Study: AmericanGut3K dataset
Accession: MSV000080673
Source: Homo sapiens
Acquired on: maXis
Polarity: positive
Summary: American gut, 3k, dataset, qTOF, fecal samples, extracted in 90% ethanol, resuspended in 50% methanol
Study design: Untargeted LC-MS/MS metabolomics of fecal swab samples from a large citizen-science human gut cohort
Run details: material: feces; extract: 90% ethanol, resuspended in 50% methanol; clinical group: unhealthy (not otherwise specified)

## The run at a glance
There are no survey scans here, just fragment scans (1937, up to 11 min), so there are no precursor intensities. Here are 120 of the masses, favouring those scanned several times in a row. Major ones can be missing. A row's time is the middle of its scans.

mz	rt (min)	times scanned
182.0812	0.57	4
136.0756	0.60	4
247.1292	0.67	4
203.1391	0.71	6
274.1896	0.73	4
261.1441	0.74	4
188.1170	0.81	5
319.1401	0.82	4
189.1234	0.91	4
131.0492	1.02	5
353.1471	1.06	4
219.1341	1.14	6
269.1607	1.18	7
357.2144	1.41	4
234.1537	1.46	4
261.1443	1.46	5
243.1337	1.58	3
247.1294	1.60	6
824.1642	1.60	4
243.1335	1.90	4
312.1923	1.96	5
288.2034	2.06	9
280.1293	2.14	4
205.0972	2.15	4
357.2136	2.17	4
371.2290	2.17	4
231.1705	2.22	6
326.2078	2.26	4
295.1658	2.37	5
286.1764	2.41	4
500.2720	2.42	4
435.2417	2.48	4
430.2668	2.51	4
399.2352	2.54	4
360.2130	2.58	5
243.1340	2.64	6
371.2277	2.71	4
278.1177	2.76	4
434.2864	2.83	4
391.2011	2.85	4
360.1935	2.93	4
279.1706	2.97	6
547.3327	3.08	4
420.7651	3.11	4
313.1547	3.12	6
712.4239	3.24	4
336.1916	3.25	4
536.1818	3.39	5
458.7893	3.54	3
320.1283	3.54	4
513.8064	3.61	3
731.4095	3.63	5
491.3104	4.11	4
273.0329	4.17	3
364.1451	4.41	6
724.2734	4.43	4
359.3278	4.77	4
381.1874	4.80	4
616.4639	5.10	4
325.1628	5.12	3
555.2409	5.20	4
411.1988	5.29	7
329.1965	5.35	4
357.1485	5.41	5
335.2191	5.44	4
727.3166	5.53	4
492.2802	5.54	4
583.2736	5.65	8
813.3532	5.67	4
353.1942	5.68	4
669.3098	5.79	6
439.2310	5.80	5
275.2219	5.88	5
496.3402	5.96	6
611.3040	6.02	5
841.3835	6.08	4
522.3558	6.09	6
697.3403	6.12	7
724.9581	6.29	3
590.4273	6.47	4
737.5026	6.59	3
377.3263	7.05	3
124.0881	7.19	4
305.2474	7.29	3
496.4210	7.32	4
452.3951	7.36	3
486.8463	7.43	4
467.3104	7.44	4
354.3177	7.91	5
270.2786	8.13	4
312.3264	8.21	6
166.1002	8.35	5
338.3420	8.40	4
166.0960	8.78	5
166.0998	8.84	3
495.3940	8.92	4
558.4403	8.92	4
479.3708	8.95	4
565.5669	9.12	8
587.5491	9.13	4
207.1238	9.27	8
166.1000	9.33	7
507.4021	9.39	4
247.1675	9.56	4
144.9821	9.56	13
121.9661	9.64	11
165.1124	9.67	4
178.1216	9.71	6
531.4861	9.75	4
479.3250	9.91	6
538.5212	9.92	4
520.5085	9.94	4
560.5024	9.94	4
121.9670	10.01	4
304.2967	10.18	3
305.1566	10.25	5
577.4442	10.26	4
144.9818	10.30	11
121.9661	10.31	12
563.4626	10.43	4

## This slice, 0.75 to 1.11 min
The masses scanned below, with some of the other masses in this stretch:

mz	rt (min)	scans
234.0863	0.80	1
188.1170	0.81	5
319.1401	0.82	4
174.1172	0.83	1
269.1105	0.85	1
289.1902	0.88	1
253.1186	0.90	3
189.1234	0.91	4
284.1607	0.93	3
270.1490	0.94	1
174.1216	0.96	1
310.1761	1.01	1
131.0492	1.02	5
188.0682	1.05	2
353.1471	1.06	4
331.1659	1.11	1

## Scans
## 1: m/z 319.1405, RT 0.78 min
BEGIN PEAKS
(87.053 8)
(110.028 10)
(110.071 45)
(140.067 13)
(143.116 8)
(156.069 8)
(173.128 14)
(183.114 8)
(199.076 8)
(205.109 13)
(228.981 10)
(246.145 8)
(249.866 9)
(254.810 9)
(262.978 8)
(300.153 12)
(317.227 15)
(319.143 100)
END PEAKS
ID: Ion formula probably C15H19N4O4+.

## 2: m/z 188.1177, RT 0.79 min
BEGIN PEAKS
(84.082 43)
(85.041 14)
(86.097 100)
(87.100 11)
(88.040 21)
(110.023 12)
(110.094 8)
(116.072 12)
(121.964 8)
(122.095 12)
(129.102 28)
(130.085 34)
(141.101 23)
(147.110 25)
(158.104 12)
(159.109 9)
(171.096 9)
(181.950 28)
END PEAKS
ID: Ion formula probably C11H14N3+. Much of the strong signal is not assigned to this ion.

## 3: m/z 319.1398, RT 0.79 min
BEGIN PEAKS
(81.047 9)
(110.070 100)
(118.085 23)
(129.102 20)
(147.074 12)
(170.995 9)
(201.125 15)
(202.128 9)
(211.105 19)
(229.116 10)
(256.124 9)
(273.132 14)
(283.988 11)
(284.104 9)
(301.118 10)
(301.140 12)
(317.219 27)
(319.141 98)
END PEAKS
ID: C15H19N4O4+; most likely C15H18N4O4 as [M+H]+. No structure assigned. Class: Carboxylic acids and derivatives.
Chance of each structure for C15H18N4O4 [M+H]+:
histidyltyrosine, NC(Cc1cnc[nH]1)C(=O)NC(Cc1ccc(O)cc1)C(=O)O (38%)
YH dipeptide, NC(Cc1ccc(O)cc1)C(=O)NC(Cc1cnc[nH]1)C(=O)O (5%)
NC(Cc1ccc(OC(=O)C(N)Cc2cnc[nH]2)cc1)C(=O)O (3%)
not listed (54%)
Fragment ions:
110.070: C5H8N3+
129.102: C6H13N2O+
201.125: C12H15N3+•
284.104: C15H14N3O3+ (loss of H2O + NH3)
319.141: C15H19N4O4+ precursor

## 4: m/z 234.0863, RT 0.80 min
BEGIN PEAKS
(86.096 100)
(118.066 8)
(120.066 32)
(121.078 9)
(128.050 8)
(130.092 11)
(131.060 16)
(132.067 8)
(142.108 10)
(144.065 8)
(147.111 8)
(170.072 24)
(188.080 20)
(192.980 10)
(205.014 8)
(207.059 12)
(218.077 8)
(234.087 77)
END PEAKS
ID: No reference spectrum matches. Ranked ion formulas (unconfirmed): C11H12N3O3+ 0.55. If right, neutral C11H11N3O3, [M+H]+. If C11H12N3O3+: peaks explained: 170.072 C10H8N3+, 131.060 C8H7N2+, 128.050 C9H6N+, 118.066 C8H8N+.

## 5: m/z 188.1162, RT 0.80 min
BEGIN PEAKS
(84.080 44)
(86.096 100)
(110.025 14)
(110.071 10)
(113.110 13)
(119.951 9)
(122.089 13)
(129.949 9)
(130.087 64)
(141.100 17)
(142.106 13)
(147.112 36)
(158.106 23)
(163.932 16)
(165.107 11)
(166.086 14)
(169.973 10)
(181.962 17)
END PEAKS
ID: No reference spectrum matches. Formula: undetermined. Losses from the precursor: CH2O to 158.106. Small ions: 147.112 C6H15N2O2+, 130.087 C6H12NO2+, 110.071 C5H8N3+, 86.096 C5H12N+, 84.080 C5H10N+.

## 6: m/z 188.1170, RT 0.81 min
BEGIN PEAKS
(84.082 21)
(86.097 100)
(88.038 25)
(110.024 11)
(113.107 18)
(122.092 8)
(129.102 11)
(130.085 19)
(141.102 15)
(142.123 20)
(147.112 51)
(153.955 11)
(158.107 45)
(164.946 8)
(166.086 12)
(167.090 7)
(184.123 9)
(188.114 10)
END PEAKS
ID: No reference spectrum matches. Formula: undetermined. Losses from the precursor: CH2O to 158.107. Small ions: 142.123 C8H16NO+, 113.107 C6H13N2+, 86.097 C5H12N+.

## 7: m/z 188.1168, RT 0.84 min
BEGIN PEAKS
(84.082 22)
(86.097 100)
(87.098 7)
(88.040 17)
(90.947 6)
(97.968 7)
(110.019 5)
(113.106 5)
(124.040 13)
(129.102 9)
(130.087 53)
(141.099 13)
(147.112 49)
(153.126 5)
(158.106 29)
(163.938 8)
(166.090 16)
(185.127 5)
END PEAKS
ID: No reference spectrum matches. Formula: undetermined. Losses from the precursor: CH2O to 158.106. Small ions: 147.112 C6H15N2O2+, 130.087 C6H12NO2+, 86.097 C5H12N+.

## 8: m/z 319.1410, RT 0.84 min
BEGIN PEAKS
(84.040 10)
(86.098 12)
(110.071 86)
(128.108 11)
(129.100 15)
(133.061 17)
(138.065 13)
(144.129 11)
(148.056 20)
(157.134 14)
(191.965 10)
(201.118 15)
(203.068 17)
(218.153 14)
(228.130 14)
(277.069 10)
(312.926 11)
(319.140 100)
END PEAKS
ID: Ion formula probably C15H19N4O4+. A better scan would help confirm this.

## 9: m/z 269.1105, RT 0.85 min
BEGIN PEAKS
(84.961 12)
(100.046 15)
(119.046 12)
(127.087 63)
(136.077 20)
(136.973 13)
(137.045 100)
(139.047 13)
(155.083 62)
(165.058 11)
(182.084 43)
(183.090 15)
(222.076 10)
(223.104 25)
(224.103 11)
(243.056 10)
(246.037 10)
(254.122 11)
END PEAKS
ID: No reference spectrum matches. Formula: undetermined. Small ions: 127.087 C6H11N2O+.

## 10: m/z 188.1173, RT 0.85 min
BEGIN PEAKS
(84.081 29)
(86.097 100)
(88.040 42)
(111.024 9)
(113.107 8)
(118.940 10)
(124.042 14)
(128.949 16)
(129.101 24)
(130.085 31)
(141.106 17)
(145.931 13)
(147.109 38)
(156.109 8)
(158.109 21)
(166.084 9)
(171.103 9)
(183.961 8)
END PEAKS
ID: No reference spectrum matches. Formula: undetermined. Small ions: 86.097 C5H12N+, 84.081 C5H10N+.

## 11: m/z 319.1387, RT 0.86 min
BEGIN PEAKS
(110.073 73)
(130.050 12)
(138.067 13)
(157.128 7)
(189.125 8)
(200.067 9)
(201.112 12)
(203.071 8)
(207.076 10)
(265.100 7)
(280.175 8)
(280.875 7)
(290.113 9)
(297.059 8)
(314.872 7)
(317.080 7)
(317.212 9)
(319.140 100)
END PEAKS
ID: Ion formula probably C15H19N4O4+.
Chance of each structure for C15H18N4O4 [M+H]+:
histidyltyrosine, NC(Cc1cnc[nH]1)C(=O)NC(Cc1ccc(O)cc1)C(=O)O (38%)
not listed (62%)
Fragment ions:
130.050: C5H8NO3+
138.067: C6H8N3O+
200.067: C7H10N3O4+
203.071: C12H11O3+
207.076: C10H11N2O3+
290.113: C14H16N3O4+ (loss of CH3N)
319.140: C15H19N4O4+ precursor

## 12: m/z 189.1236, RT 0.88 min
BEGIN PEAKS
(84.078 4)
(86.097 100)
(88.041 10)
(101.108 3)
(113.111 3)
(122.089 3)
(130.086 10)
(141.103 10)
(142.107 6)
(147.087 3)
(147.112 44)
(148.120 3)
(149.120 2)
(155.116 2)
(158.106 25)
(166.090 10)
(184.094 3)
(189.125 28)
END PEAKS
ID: C8H17N2O3+; most likely C8H16N2O3 as [M+H]+. No structure assigned.
Fragment ions:
86.097: C5H12N+
130.086: C6H12NO2+ (loss of C2H5NO)
141.103: C7H13N2O+ (loss of CH4O2)
147.112: C6H15N2O2+ (loss of C2H2O)
189.125: C8H17N2O3+ precursor

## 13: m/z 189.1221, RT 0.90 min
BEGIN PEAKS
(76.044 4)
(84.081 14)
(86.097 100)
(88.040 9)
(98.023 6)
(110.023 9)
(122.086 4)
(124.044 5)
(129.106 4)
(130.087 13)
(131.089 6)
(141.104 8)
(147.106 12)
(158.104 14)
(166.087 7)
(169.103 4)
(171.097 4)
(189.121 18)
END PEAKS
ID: C8H17N2O3+; most likely C8H16N2O3 as [M+H]+. No structure assigned. A better scan would help confirm this.
Fragment ions:
84.081: C5H10N+
86.097: C5H12N+
88.040: C3H6NO2+
98.023: C4H4NO2+
130.087: C6H12NO2+ (loss of C2H5NO)
189.121: C8H17N2O3+ precursor

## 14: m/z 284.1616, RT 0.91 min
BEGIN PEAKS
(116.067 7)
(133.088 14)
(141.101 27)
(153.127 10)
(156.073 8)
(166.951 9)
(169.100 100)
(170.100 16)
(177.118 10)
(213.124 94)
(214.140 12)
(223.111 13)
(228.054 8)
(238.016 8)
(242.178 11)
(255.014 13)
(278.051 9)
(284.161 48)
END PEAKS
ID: Ion formula probably C13H22N3O4+. Much of the strong signal is not assigned to this ion.

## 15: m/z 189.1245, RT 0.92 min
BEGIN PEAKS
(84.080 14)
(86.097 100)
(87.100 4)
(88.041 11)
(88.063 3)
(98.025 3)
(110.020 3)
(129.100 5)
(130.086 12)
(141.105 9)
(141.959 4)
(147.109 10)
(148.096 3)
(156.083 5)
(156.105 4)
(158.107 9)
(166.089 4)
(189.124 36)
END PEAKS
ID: C8H17N2O3+; most likely C8H16N2O3 as [M+H]+. No structure assigned. A better scan would help confirm this.
Fragment ions:
84.080: C5H10N+
86.097: C5H12N+
130.086: C6H12NO2+ (loss of C2H5NO)
189.124: C8H17N2O3+ precursor

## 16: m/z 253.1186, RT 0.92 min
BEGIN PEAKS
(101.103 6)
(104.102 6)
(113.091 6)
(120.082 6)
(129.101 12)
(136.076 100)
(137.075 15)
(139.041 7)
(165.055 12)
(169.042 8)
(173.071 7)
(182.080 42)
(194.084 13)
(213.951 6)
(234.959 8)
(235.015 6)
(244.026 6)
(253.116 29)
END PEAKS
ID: C12H17N2O4+; most likely C12H16N2O4 as [M+H]+. No structure assigned.
Fragment ions:
136.076: C8H10NO+
165.055: C9H9O3+ (loss of C3H8N2O)
173.071: C10H9N2O+
253.116: C12H17N2O4+ precursor

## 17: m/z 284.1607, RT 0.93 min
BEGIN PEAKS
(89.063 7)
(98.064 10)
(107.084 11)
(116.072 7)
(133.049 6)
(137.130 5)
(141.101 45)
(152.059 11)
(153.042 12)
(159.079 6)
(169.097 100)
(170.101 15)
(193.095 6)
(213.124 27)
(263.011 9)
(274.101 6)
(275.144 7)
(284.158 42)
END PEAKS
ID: C13H22N3O4+; most likely C13H21N3O4 as [M+H]+. No structure assigned. Class: Carboxylic acids and derivatives.
Chance of each structure for C13H21N3O4 [M+H]+:
Ala-Pro-Pro, CC(N)C(=O)N1CCCC1C(=O)N1CCCC1C(=O)O (38%)
Pro-Ala-Pro, CC(NC(=O)C1CCCN1)C(=O)N1CCCC1C(=O)O (11%)
not listed (51%)
Fragment ions:
133.049: C5H9O4+
152.059: C7H8N2O2+•
153.042: C7H7NO3+•
169.097: C8H13N2O2+
213.124: C10H17N2O3+ (loss of C3H5NO)
284.158: C13H22N3O4+ precursor

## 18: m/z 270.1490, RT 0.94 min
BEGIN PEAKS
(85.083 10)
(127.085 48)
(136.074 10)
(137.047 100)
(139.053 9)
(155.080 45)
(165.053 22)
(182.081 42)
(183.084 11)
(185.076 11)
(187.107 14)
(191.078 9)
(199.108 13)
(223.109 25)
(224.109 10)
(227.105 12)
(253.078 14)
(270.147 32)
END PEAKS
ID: C17H20NO2+; most likely C17H19NO2 as [M+H]+. No structure assigned. Much of the strong signal is not assigned to this ion.

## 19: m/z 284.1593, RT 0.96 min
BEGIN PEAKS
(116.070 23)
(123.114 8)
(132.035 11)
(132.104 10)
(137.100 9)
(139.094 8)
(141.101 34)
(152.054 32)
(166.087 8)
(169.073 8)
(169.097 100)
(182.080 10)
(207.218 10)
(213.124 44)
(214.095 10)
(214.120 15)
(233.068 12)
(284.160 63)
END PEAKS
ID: Ion formula probably C13H22N3O4+. A better scan would help confirm this.
Chance of each structure for C13H21N3O4 [M+H]+:
Ala-Pro-Pro, CC(N)C(=O)N1CCCC1C(=O)N1CCCC1C(=O)O (24%)
Pro-Ala-Pro, CC(NC(=O)C1CCCN1)C(=O)N1CCCC1C(=O)O (7%)
not listed (69%)
Fragment ions:
116.070: C5H10NO2+
166.087: C9H12NO2+
169.097: C8H13N2O2+
213.124: C10H17N2O3+ (loss of C3H5NO)
284.160: C13H22N3O4+ precursor

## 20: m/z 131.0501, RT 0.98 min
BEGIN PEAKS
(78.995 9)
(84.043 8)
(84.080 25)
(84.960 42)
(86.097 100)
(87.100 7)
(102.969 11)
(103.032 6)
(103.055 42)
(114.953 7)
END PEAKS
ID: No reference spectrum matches. Formula: undetermined. Losses from the precursor: CO to 103.055. Small ions: 103.055 C8H7+, 84.080 C5H10N+.

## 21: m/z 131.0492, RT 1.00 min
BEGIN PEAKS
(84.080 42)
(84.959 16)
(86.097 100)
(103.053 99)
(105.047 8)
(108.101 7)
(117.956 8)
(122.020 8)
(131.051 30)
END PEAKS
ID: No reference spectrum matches. Formula: undetermined. Small ions: 84.080 C5H10N+.

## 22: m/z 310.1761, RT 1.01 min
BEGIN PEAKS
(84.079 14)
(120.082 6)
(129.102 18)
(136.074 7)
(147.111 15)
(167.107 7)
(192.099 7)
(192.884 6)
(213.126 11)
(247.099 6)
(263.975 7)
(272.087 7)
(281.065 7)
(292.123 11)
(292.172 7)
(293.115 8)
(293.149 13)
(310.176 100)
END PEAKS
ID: C15H24N3O4+; most likely C15H23N3O4 as [M+H]+. No structure assigned.

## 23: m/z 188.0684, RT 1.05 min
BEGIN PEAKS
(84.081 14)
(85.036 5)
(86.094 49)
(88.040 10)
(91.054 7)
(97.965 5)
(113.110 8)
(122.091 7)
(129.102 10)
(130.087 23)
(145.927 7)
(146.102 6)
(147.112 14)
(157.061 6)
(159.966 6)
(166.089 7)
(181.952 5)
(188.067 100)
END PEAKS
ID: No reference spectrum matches. Formula: undetermined. Small ions: 91.054 C7H7+, 88.040 C3H6NO2+, 84.081 C5H10N+.

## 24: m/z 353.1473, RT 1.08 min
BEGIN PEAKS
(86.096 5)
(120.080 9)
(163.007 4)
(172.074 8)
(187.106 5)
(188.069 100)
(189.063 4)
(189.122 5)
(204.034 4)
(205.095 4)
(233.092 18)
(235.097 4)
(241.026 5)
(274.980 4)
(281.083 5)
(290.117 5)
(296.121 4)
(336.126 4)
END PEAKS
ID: Ion formula probably C18H22N2NaO4+. A better scan would help confirm this.
Fragment ions:
86.096: C5H12N+
120.080: C8H10N+
172.074: C9H11NNaO+
187.106: C6H16N2NaO3+
188.069: C9H11NNaO2+
205.095: C9H14N2NaO2+
290.117: C17H17NNaO2+ (loss of CH5NO2)

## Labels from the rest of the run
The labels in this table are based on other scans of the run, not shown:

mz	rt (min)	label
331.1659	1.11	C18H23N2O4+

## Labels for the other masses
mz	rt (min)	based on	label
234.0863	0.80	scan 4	unassigned
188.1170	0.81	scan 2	tentatively C11H14N3+ (the spectrum may be mixed)
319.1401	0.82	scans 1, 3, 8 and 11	probably C15H18N4O4 [M+H]+
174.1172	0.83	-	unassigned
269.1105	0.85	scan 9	unassigned
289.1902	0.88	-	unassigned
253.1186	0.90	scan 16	probably C12H16N2O4 [M+H]+
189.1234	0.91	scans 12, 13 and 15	probably C8H16N2O3 [M+H]+
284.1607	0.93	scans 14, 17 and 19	probably C13H21N3O4 [M+H]+
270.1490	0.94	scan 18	probably C17H19NO2 [M+H]+ (the spectrum may be mixed)
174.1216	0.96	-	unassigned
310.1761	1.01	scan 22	probably C15H23N3O4 [M+H]+
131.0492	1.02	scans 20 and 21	unassigned
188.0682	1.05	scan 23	unassigned
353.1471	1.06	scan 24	tentatively C18H22N2NaO4+